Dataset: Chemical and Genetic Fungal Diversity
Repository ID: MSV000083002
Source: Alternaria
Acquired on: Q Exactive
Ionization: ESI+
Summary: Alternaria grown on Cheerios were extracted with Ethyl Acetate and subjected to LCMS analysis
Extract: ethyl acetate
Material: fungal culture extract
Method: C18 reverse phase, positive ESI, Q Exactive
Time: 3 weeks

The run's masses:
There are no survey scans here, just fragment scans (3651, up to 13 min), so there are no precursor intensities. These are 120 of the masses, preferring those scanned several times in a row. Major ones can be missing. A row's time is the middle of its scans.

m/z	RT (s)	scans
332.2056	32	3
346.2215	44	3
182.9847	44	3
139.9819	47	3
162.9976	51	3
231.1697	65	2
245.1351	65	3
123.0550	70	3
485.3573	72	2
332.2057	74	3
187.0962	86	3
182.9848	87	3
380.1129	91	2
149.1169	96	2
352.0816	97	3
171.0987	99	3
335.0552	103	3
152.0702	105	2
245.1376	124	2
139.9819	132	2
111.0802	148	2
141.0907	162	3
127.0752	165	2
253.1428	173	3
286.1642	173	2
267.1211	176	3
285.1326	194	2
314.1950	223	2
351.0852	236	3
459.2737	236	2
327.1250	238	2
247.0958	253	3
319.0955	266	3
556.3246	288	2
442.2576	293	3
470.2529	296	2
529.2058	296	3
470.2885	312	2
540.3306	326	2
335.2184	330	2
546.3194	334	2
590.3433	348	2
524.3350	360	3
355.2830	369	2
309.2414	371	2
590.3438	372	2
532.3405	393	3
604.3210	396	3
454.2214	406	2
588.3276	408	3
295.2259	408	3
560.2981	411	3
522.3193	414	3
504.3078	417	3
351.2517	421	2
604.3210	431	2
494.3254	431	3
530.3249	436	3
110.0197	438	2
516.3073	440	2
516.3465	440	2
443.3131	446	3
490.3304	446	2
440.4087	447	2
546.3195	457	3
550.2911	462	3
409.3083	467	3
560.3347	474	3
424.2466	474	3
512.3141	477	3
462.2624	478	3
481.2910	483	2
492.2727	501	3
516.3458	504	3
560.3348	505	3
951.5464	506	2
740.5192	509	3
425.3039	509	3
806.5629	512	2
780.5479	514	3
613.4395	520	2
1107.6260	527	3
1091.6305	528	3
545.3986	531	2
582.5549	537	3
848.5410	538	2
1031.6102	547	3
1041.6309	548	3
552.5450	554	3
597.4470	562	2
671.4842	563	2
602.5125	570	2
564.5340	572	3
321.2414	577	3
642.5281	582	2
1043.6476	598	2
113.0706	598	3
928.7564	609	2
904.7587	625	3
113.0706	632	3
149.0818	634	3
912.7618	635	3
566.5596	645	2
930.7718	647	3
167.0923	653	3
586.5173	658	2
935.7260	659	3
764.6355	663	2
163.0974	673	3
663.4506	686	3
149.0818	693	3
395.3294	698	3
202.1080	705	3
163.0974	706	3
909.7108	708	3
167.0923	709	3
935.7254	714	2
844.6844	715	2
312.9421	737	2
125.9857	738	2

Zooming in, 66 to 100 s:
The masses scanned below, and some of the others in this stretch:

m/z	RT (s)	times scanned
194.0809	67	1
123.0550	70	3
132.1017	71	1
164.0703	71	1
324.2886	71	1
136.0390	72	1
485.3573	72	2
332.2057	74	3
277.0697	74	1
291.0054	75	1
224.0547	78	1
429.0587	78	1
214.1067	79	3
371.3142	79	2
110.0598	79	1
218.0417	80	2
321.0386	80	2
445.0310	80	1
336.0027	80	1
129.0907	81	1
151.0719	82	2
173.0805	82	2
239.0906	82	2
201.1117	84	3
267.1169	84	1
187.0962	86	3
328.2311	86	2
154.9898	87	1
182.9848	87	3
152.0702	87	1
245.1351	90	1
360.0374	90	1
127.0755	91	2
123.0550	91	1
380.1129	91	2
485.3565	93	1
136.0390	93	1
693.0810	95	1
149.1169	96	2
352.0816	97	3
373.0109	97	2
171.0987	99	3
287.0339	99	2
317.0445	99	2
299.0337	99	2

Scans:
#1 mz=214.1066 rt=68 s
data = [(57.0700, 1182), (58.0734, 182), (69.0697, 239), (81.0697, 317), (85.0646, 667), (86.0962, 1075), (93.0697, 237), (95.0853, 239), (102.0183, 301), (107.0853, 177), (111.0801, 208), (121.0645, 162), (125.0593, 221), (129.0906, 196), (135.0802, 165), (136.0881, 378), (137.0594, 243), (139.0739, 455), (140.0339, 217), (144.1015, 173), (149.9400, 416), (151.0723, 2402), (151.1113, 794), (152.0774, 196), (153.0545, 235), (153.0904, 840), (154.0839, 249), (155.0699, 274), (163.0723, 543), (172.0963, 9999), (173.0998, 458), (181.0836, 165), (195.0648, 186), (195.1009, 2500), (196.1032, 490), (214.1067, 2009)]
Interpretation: Composition C10H16NO4+; not identified further. (p = 1.00).
Assigned peaks: 57.0700 C4H9+; 85.0646 C5H9O+; 86.0962 C5H12N+; 153.0904 C9H13O2+ (CH3NO2 lost); 172.0963 C8H14NO3+ (C2H2O lost); 214.1067 C10H16NO4+ precursor

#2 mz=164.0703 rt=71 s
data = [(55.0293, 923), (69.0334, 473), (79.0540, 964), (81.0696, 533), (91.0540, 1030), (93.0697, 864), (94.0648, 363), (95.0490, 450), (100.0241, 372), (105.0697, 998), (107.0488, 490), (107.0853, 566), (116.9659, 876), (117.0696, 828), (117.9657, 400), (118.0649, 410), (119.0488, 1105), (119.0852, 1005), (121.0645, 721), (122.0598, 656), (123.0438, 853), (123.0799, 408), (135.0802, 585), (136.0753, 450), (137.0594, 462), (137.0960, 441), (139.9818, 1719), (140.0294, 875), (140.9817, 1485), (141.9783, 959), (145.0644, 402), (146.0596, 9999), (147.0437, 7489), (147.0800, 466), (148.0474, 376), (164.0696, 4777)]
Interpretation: Composition C9H10NO2+; not identified further. (p = 0.99).
Candidates for C9H9NO2 [M+H]+, with the chance of each: 3-(4-hydroxyphenyl)prop-2-enamide, NC(=O)C=Cc1ccc(O)cc1, p=0.21; not listed, p=0.79
Assigned peaks: 69.0334 C4H5O+ (C5H5NO lost); 79.0540 C6H7+ (C3H3NO2 lost); 81.0696 C6H9+ (C3HNO2 lost); 91.0540 C7H7+ (C2H3NO2 lost); 93.0697 C7H9+ (C2HNO2 lost); 95.0490 C6H7O+ (C3H3NO lost); 105.0697 C8H9+ (CHNO2 lost); 107.0488 C7H7O+ (C2H3NO lost); 118.0649 C8H8N+ (CH2O2 lost); 119.0488 C8H7O+ (CH3NO lost); 121.0645 C8H9O+ (HNCO lost); 122.0598 C7H8NO+ (C2H2O lost); 123.0438 C7H7O2+ (C2H3N lost); 136.0753 C8H10NO+ (CO lost); 137.0594 C8H9O2+ (HCN lost); 146.0596 C9H8NO+ (H2O lost); 147.0437 C9H7O2+ (NH3 lost); 164.0696 C9H10NO2+ precursor

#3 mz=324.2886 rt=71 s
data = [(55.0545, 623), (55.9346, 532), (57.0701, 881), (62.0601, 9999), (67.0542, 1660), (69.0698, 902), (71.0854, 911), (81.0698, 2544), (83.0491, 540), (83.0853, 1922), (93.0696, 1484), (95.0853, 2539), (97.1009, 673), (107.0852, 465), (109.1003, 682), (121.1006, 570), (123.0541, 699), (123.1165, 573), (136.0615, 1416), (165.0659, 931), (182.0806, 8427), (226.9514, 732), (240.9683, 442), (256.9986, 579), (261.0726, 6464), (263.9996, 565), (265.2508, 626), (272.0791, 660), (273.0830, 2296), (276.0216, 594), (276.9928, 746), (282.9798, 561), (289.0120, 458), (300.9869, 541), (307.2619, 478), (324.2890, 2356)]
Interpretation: N-acylethanolamine; NAE 18:2; C20H37NO2; [M+H]+.
Assigned peaks: 55.0545 C4H7+; 57.0701 C4H9+; 62.0601 C2H8NO+; 67.0542 C5H7+; 69.0698 C5H9+; 71.0854 C5H11+; 81.0698 C6H9+; 83.0491 C5H7O+; 83.0853 C6H11+; 93.0696 C7H9+; 95.0853 C7H11+; 97.1009 C7H13+; 107.0852 C8H11+; 109.1003 C8H13+; 123.1165 C9H15+; 307.2619 C20H35O2+ (NH3 lost); 324.2890 C20H38NO2+ precursor

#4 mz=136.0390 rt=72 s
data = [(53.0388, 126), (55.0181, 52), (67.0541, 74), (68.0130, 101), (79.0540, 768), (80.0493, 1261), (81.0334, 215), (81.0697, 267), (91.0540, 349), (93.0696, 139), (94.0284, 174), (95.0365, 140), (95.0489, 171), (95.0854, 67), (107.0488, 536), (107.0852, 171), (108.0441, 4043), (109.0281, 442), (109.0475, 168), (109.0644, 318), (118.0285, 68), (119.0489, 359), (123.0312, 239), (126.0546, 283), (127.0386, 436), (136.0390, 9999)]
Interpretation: Composition C7H6NO2+; not identified further. (p = 0.98).
Assigned peaks: 80.0493 C5H6N+ (C2O2 lost); 81.0334 C5H5O+ (C2HNO lost); 94.0284 C5H4NO+ (C2H2O lost); 108.0441 C6H6NO+ (CO lost); 109.0281 C6H5O2+ (HCN lost); 136.0390 C7H6NO2+ precursor

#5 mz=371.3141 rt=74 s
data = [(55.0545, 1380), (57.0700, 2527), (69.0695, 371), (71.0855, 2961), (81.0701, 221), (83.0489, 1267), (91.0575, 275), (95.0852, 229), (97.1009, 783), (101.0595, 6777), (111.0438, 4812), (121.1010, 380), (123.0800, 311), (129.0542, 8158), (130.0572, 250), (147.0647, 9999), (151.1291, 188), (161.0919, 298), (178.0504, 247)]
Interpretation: [M+H]+ of Di(2-ethylhexyl) adipate (C22H42O4); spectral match. CCCCC(CC)COC(=O)CCCCC(=O)OCC(CC)CCCC. Compound class: Lipids and lipid-like molecules > Fatty Acyls.
Assigned peaks: 55.0545 C4H7+; 57.0700 C4H9+ (*CCCC); 71.0855 C5H11+; 83.0489 C5H7O+; 101.0595 C5H9O2+; 111.0438 C6H7O2+; 129.0542 C6H9O3+; 147.0647 C6H11O4+

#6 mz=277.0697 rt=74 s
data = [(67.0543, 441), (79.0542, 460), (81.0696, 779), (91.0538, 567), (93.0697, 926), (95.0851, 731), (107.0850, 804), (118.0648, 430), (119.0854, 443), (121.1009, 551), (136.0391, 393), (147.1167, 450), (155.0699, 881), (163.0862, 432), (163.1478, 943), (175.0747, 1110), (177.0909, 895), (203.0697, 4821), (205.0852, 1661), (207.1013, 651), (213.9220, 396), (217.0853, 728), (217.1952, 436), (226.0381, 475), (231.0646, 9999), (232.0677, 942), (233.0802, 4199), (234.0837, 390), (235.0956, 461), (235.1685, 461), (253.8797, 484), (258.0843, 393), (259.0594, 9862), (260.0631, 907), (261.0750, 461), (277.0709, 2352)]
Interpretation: Ion C14H13O6+, likely [M+H]+ of C14H12O6; structure open. (p = 0.94).
Assigned peaks: 67.0543 C5H7+; 79.0542 C6H7+; 81.0696 C6H9+; 91.0538 C7H7+; 93.0697 C7H9+; 175.0747 C11H11O2+; 177.0909 C11H13O2+ (C3O4 lost); 203.0697 C12H11O3+ (C2H2O3 lost); 205.0852 C12H13O3+ (C2O3 lost); 231.0646 C13H11O4+ (CH2O2 lost); 233.0802 C13H13O4+ (CO2 lost); 259.0594 C14H11O5+ (H2O lost); 277.0709 C14H13O6+ precursor

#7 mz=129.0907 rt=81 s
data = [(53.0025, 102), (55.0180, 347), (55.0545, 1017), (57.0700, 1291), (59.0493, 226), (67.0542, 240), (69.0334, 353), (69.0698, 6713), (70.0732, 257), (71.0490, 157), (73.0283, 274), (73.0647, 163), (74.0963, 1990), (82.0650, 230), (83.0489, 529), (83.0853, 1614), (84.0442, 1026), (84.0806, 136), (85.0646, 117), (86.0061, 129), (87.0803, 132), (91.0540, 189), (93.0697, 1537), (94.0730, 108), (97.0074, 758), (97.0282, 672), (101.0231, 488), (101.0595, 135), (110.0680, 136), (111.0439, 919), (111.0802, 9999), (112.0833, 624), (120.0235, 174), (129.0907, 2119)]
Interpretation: Ion C7H13O2+, likely [M+H]+ of C7H12O2; structure open. (p = 0.90).
Candidates for C7H12O2 [M+H]+, with the chance of each: 5-propyloxolan-2-one, CCCC1CCC(=O)O1, p=0.08; 5-methylhex-4-enoic acid, CC(C)=CCCC(=O)O, p=0.04; not listed, p=0.88
Assigned peaks: 55.0545 C4H7+ (C3H6O2 lost); 57.0700 C4H9+ (C3H4O2 lost); 69.0698 C5H9+ (C2H4O2 lost); 83.0489 C5H7O+ (C2H6O lost); 83.0853 C6H11+ (CH2O2 lost); 93.0697 C7H9+ (2 H2O lost); 111.0802 C7H11O+ (H2O lost); 129.0907 C7H13O2+ precursor

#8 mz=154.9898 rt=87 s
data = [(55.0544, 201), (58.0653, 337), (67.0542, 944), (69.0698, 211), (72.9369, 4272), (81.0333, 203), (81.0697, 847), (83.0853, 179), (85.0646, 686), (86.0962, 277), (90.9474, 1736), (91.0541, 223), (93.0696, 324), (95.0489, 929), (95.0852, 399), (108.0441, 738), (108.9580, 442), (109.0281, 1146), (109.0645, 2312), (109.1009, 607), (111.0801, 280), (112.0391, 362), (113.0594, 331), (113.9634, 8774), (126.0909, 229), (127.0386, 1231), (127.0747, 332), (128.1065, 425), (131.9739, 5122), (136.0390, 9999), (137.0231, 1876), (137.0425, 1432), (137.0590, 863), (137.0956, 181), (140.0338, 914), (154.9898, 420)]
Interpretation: Reads as iron adduct ion (FeC4H7N2O+). (p = 0.94)

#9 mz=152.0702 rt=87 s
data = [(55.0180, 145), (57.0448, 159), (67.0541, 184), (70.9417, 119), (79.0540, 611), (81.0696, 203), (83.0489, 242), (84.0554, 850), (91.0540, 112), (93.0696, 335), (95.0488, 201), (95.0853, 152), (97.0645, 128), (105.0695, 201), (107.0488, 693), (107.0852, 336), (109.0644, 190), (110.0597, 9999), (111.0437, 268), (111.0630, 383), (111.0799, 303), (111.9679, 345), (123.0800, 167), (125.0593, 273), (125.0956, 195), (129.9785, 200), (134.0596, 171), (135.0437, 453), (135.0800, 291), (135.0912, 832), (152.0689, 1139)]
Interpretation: [M+H]+ of C8H9NO2; best candidate, uncertain: Acetaminophen, CC(=O)Nc1ccc(O)cc1. (p = 0.51).
Candidates for C8H9NO2 [M+H]+, with the chance of each: Acetaminophen, CC(=O)Nc1ccc(O)cc1, p=0.51; 3-Acetamidophenol, CC(=O)Nc1cccc(O)c1, p=0.13; N-(6-oxocyclohexa-1,4-dien-1-yl)acetamide, CC(=O)NC1=CCC=CC1=O, p=0.03; not listed, p=0.33
Assigned peaks: 79.0540 C6H7+ (C2H3NO2 lost); 107.0488 C7H7O+ (CH3NO lost); 110.0597 C6H8NO+ (C2H2O lost); 135.0437 C8H7O2+ (NH3 lost); 152.0689 C8H10NO2+ precursor

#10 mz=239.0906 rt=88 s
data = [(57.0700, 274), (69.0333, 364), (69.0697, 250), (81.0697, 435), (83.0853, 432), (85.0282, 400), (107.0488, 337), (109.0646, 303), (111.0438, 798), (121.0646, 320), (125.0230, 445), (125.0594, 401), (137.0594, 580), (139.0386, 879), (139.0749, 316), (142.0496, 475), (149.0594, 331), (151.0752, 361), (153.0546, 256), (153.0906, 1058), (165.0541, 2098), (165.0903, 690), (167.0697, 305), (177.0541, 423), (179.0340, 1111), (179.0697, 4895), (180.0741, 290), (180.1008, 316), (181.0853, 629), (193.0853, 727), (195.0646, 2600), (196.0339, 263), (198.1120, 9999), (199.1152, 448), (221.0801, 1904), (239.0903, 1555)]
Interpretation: Ion C12H15O5+, likely [M+H]+ of C12H14O5; structure open. (p = 0.87).
Assigned peaks: 81.0697 C6H9+; 83.0853 C6H11+; 85.0282 C4H5O2+; 111.0438 C6H7O2+; 125.0230 C6H5O3+; 125.0594 C7H9O2+; 137.0594 C8H9O2+; 139.0386 C7H7O3+; 153.0906 C9H13O2+ (C3H2O3 lost); 165.0541 C9H9O3+ (C3H6O2 lost); 165.0903 C10H13O2+ (C2H2O3 lost); 177.0541 C10H9O3+ (C2H6O2 lost); 179.0340 C9H7O4+ (C3H8O lost); 179.0697 C10H11O3+ (C2H4O2 lost); 181.0853 C10H13O3+ (C2H2O2 lost); 193.0853 C11H13O3+ (CH2O2 lost); 195.0646 C10H11O4+ (C2H4O lost); 221.0801 C12H13O4+ (H2O lost); 239.0903 C12H15O5+ precursor

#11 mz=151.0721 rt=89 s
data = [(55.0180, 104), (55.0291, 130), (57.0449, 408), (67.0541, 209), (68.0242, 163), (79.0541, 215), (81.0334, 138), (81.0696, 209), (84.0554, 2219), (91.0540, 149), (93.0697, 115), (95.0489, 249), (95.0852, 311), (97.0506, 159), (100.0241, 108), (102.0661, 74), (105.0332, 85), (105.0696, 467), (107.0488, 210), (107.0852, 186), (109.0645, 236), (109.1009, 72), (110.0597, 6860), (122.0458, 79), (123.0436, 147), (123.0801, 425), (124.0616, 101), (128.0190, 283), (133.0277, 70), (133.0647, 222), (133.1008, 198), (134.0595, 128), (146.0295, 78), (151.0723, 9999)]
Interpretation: Appears at about the same time as scan 7, and together they fit one molecule, C7H12O2, as [M+H]+ there and [M+Na]+ here. Without that clue: Fragments with one fitting formula: 110.0597 C6H8NO+, 84.0554 C3H6N3+, 57.0449 C2H5N2+. Formula: undetermined. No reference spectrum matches.

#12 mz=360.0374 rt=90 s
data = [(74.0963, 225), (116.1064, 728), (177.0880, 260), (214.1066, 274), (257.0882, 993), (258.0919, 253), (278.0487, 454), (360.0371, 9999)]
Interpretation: Fragments with one fitting formula: 116.1064 C6H14NO+, 74.0963 C4H12N+. Formula: undetermined. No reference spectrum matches.

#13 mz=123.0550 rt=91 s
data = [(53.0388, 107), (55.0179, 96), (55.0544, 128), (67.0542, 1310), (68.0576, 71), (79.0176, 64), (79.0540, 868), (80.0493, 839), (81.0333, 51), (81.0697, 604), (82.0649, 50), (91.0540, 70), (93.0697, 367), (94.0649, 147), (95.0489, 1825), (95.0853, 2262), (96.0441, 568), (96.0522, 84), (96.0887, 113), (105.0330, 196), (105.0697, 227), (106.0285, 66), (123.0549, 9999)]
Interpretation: Composition C6H7N2O+; not identified further.

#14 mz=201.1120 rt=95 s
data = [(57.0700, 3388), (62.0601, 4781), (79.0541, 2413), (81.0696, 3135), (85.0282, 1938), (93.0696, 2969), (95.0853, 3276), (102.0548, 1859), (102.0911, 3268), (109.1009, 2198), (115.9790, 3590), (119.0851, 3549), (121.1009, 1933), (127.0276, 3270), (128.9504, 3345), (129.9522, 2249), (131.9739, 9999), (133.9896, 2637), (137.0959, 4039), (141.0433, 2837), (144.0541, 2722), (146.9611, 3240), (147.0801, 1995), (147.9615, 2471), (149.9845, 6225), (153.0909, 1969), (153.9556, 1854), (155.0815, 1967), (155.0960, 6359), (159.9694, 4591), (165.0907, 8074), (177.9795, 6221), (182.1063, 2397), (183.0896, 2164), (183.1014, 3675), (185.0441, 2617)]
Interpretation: Ion C10H17O4+, likely [M+H]+ of C10H16O4; structure open.

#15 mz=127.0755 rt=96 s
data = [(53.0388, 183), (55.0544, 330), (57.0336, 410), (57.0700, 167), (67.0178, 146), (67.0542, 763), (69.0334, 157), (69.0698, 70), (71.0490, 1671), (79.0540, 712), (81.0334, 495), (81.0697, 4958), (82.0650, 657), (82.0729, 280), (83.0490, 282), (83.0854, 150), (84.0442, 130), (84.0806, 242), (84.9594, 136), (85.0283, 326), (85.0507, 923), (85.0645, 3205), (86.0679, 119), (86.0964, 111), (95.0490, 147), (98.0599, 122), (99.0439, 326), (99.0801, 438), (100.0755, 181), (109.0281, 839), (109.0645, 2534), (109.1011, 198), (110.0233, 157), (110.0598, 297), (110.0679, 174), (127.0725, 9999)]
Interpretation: Neutral losses: H2O to 109.0645, C2H2O to 85.0645, CH2O2 to 81.0697, C2H4O2 to 67.0542. Fragments with one fitting formula: 109.0645 C7H9O+, 99.0801 C6H11O+, 99.0439 C5H7O2+, 85.0645 C5H9O+, 85.0283 C4H5O2+, 83.0490 C5H7O+, 82.0650 C5H8N+, 81.0697 C6H9+, 81.0334 C5H5O+, 79.0540 C6H7+, 71.0490 C4H7O+, 67.0542 C5H7+, 57.0336 C3H5O+, 55.0544 C4H7+. Formula: undetermined. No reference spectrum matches.

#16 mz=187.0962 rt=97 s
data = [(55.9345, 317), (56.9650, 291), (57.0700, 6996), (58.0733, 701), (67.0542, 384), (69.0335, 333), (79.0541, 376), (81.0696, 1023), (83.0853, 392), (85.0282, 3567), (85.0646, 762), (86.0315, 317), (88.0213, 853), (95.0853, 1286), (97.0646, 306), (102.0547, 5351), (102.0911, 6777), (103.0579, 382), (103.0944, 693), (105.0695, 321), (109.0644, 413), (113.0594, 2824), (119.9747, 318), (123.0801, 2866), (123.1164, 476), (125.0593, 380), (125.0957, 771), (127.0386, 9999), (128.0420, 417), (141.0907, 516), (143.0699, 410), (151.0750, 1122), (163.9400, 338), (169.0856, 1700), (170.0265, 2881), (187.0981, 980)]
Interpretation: Ion C9H15O4+, likely [M+H]+ of C9H14O4; structure open. (p = 0.90).
Assigned peaks: 57.0700 C4H9+; 81.0696 C6H9+; 85.0282 C4H5O2+; 85.0646 C5H9O+; 95.0853 C7H11+ (C2H4O4 lost); 109.0644 C7H9O+ (C2H6O3 lost); 113.0594 C6H9O2+ (C3H6O2 lost); 123.0801 C8H11O+ (CH2O2 + H2O lost); 125.0957 C8H13O+ (CH2O3 lost); 127.0386 C6H7O3+ (C3H8O lost); 141.0907 C8H13O2+ (CH2O2 lost); 143.0699 C7H11O3+ (C2H4O lost); 151.0750 C9H11O2+ (2 H2O lost); 169.0856 C9H13O3+ (H2O lost); 187.0981 C9H15O4+ precursor

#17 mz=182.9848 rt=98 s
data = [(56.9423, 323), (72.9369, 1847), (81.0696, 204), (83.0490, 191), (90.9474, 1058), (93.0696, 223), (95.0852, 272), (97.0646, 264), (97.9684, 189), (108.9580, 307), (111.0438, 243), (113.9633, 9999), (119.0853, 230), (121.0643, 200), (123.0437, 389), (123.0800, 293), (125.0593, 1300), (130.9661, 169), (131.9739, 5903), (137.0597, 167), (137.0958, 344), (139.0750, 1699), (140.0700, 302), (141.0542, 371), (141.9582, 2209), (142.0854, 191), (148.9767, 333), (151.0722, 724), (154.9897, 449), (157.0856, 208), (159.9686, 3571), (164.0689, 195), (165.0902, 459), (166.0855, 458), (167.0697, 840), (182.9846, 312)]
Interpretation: Reads as inorganic or metal-containing ion. (p = 0.80)

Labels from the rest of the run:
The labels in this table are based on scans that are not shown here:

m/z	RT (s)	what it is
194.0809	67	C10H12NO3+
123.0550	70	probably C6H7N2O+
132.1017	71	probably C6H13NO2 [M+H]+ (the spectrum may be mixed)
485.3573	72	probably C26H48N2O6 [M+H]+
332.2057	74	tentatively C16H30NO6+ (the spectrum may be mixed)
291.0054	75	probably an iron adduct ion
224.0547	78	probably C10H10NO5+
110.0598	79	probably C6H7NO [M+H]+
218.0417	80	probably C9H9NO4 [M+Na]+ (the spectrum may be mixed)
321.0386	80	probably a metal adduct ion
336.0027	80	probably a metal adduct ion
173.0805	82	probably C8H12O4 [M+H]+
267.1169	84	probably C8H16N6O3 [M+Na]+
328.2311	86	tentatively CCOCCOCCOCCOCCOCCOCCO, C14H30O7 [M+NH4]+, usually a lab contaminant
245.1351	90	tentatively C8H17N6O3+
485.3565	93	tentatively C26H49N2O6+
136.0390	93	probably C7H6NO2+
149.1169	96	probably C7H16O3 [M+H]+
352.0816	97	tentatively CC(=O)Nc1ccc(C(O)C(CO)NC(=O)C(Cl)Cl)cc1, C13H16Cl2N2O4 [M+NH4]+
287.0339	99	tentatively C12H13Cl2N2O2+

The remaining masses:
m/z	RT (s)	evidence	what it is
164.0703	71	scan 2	C9H10NO2+
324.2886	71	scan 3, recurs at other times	NAE 18:2, C20H37NO2 [M+H]+ (perhaps background, or a peak's tail)
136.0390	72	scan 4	C7H6NO2+
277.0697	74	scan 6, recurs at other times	probably C14H12O6 [M+H]+ (perhaps background, or a peak's tail)
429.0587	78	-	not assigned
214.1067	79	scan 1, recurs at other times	C10H16NO4+ (perhaps background, or a peak's tail)
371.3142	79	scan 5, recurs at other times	putatively Di(2-ethylhexyl) adipate, C22H42O4 [M+H]+, usually a lab contaminant (perhaps background, or a peak's tail)
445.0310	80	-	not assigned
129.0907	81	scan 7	probably C7H12O2 [M+H]+
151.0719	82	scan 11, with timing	probably [M+Na]+ of the molecule that gives 129.0907 (C7H12O2)
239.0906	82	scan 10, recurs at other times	probably C12H14O5 [M+H]+ (perhaps background, or a peak's tail)
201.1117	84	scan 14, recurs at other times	probably C10H16O4 [M+H]+ (perhaps background, or a peak's tail)
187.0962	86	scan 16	probably C9H14O4 [M+H]+
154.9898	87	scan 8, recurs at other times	probably an iron adduct ion (perhaps background, or a peak's tail)
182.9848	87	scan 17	probably an inorganic or metal-containing ion
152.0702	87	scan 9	tentatively Acetaminophen, C8H9NO2 [M+H]+
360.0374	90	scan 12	not assigned
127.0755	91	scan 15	not assigned
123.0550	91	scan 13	probably C6H7N2O+
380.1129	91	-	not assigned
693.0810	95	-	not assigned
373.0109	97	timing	probably [M+K]+ of the molecule that gives 352.0816 (tentatively CC(=O)Nc1ccc(C(O)C(CO)NC(=O)C(Cl)Cl)cc1)
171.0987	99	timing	probably [M+Na]+ of the molecule that gives 149.1169 (C7H16O3)
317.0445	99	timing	probably [M+H-H2O]+ of the molecule that gives 352.0816 (tentatively CC(=O)Nc1ccc(C(O)C(CO)NC(=O)C(Cl)Cl)cc1)
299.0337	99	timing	probably [M+H-2H2O]+ of the molecule that gives 352.0816 (tentatively CC(=O)Nc1ccc(C(O)C(CO)NC(=O)C(Cl)Cl)cc1)

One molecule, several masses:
- At 81 s, 2 masses probably come from one molecule, C7H12O2: 129.0907 [M+H]+ and 151.0719 [M+Na]+.
- At 96 s, 2 masses probably come from one molecule, C7H16O3: 149.1169 [M+H]+ and 171.0987 [M+Na]+.
- At 97 s, 4 masses probably come from one molecule, tentatively CC(=O)Nc1ccc(C(O)C(CO)NC(=O)C(Cl)Cl)cc1 (C13H16Cl2N2O4): 352.0816 [M+NH4]+, 373.0109 [M+K]+, 317.0445 [M+H-H2O]+ and 299.0337 [M+H-2H2O]+.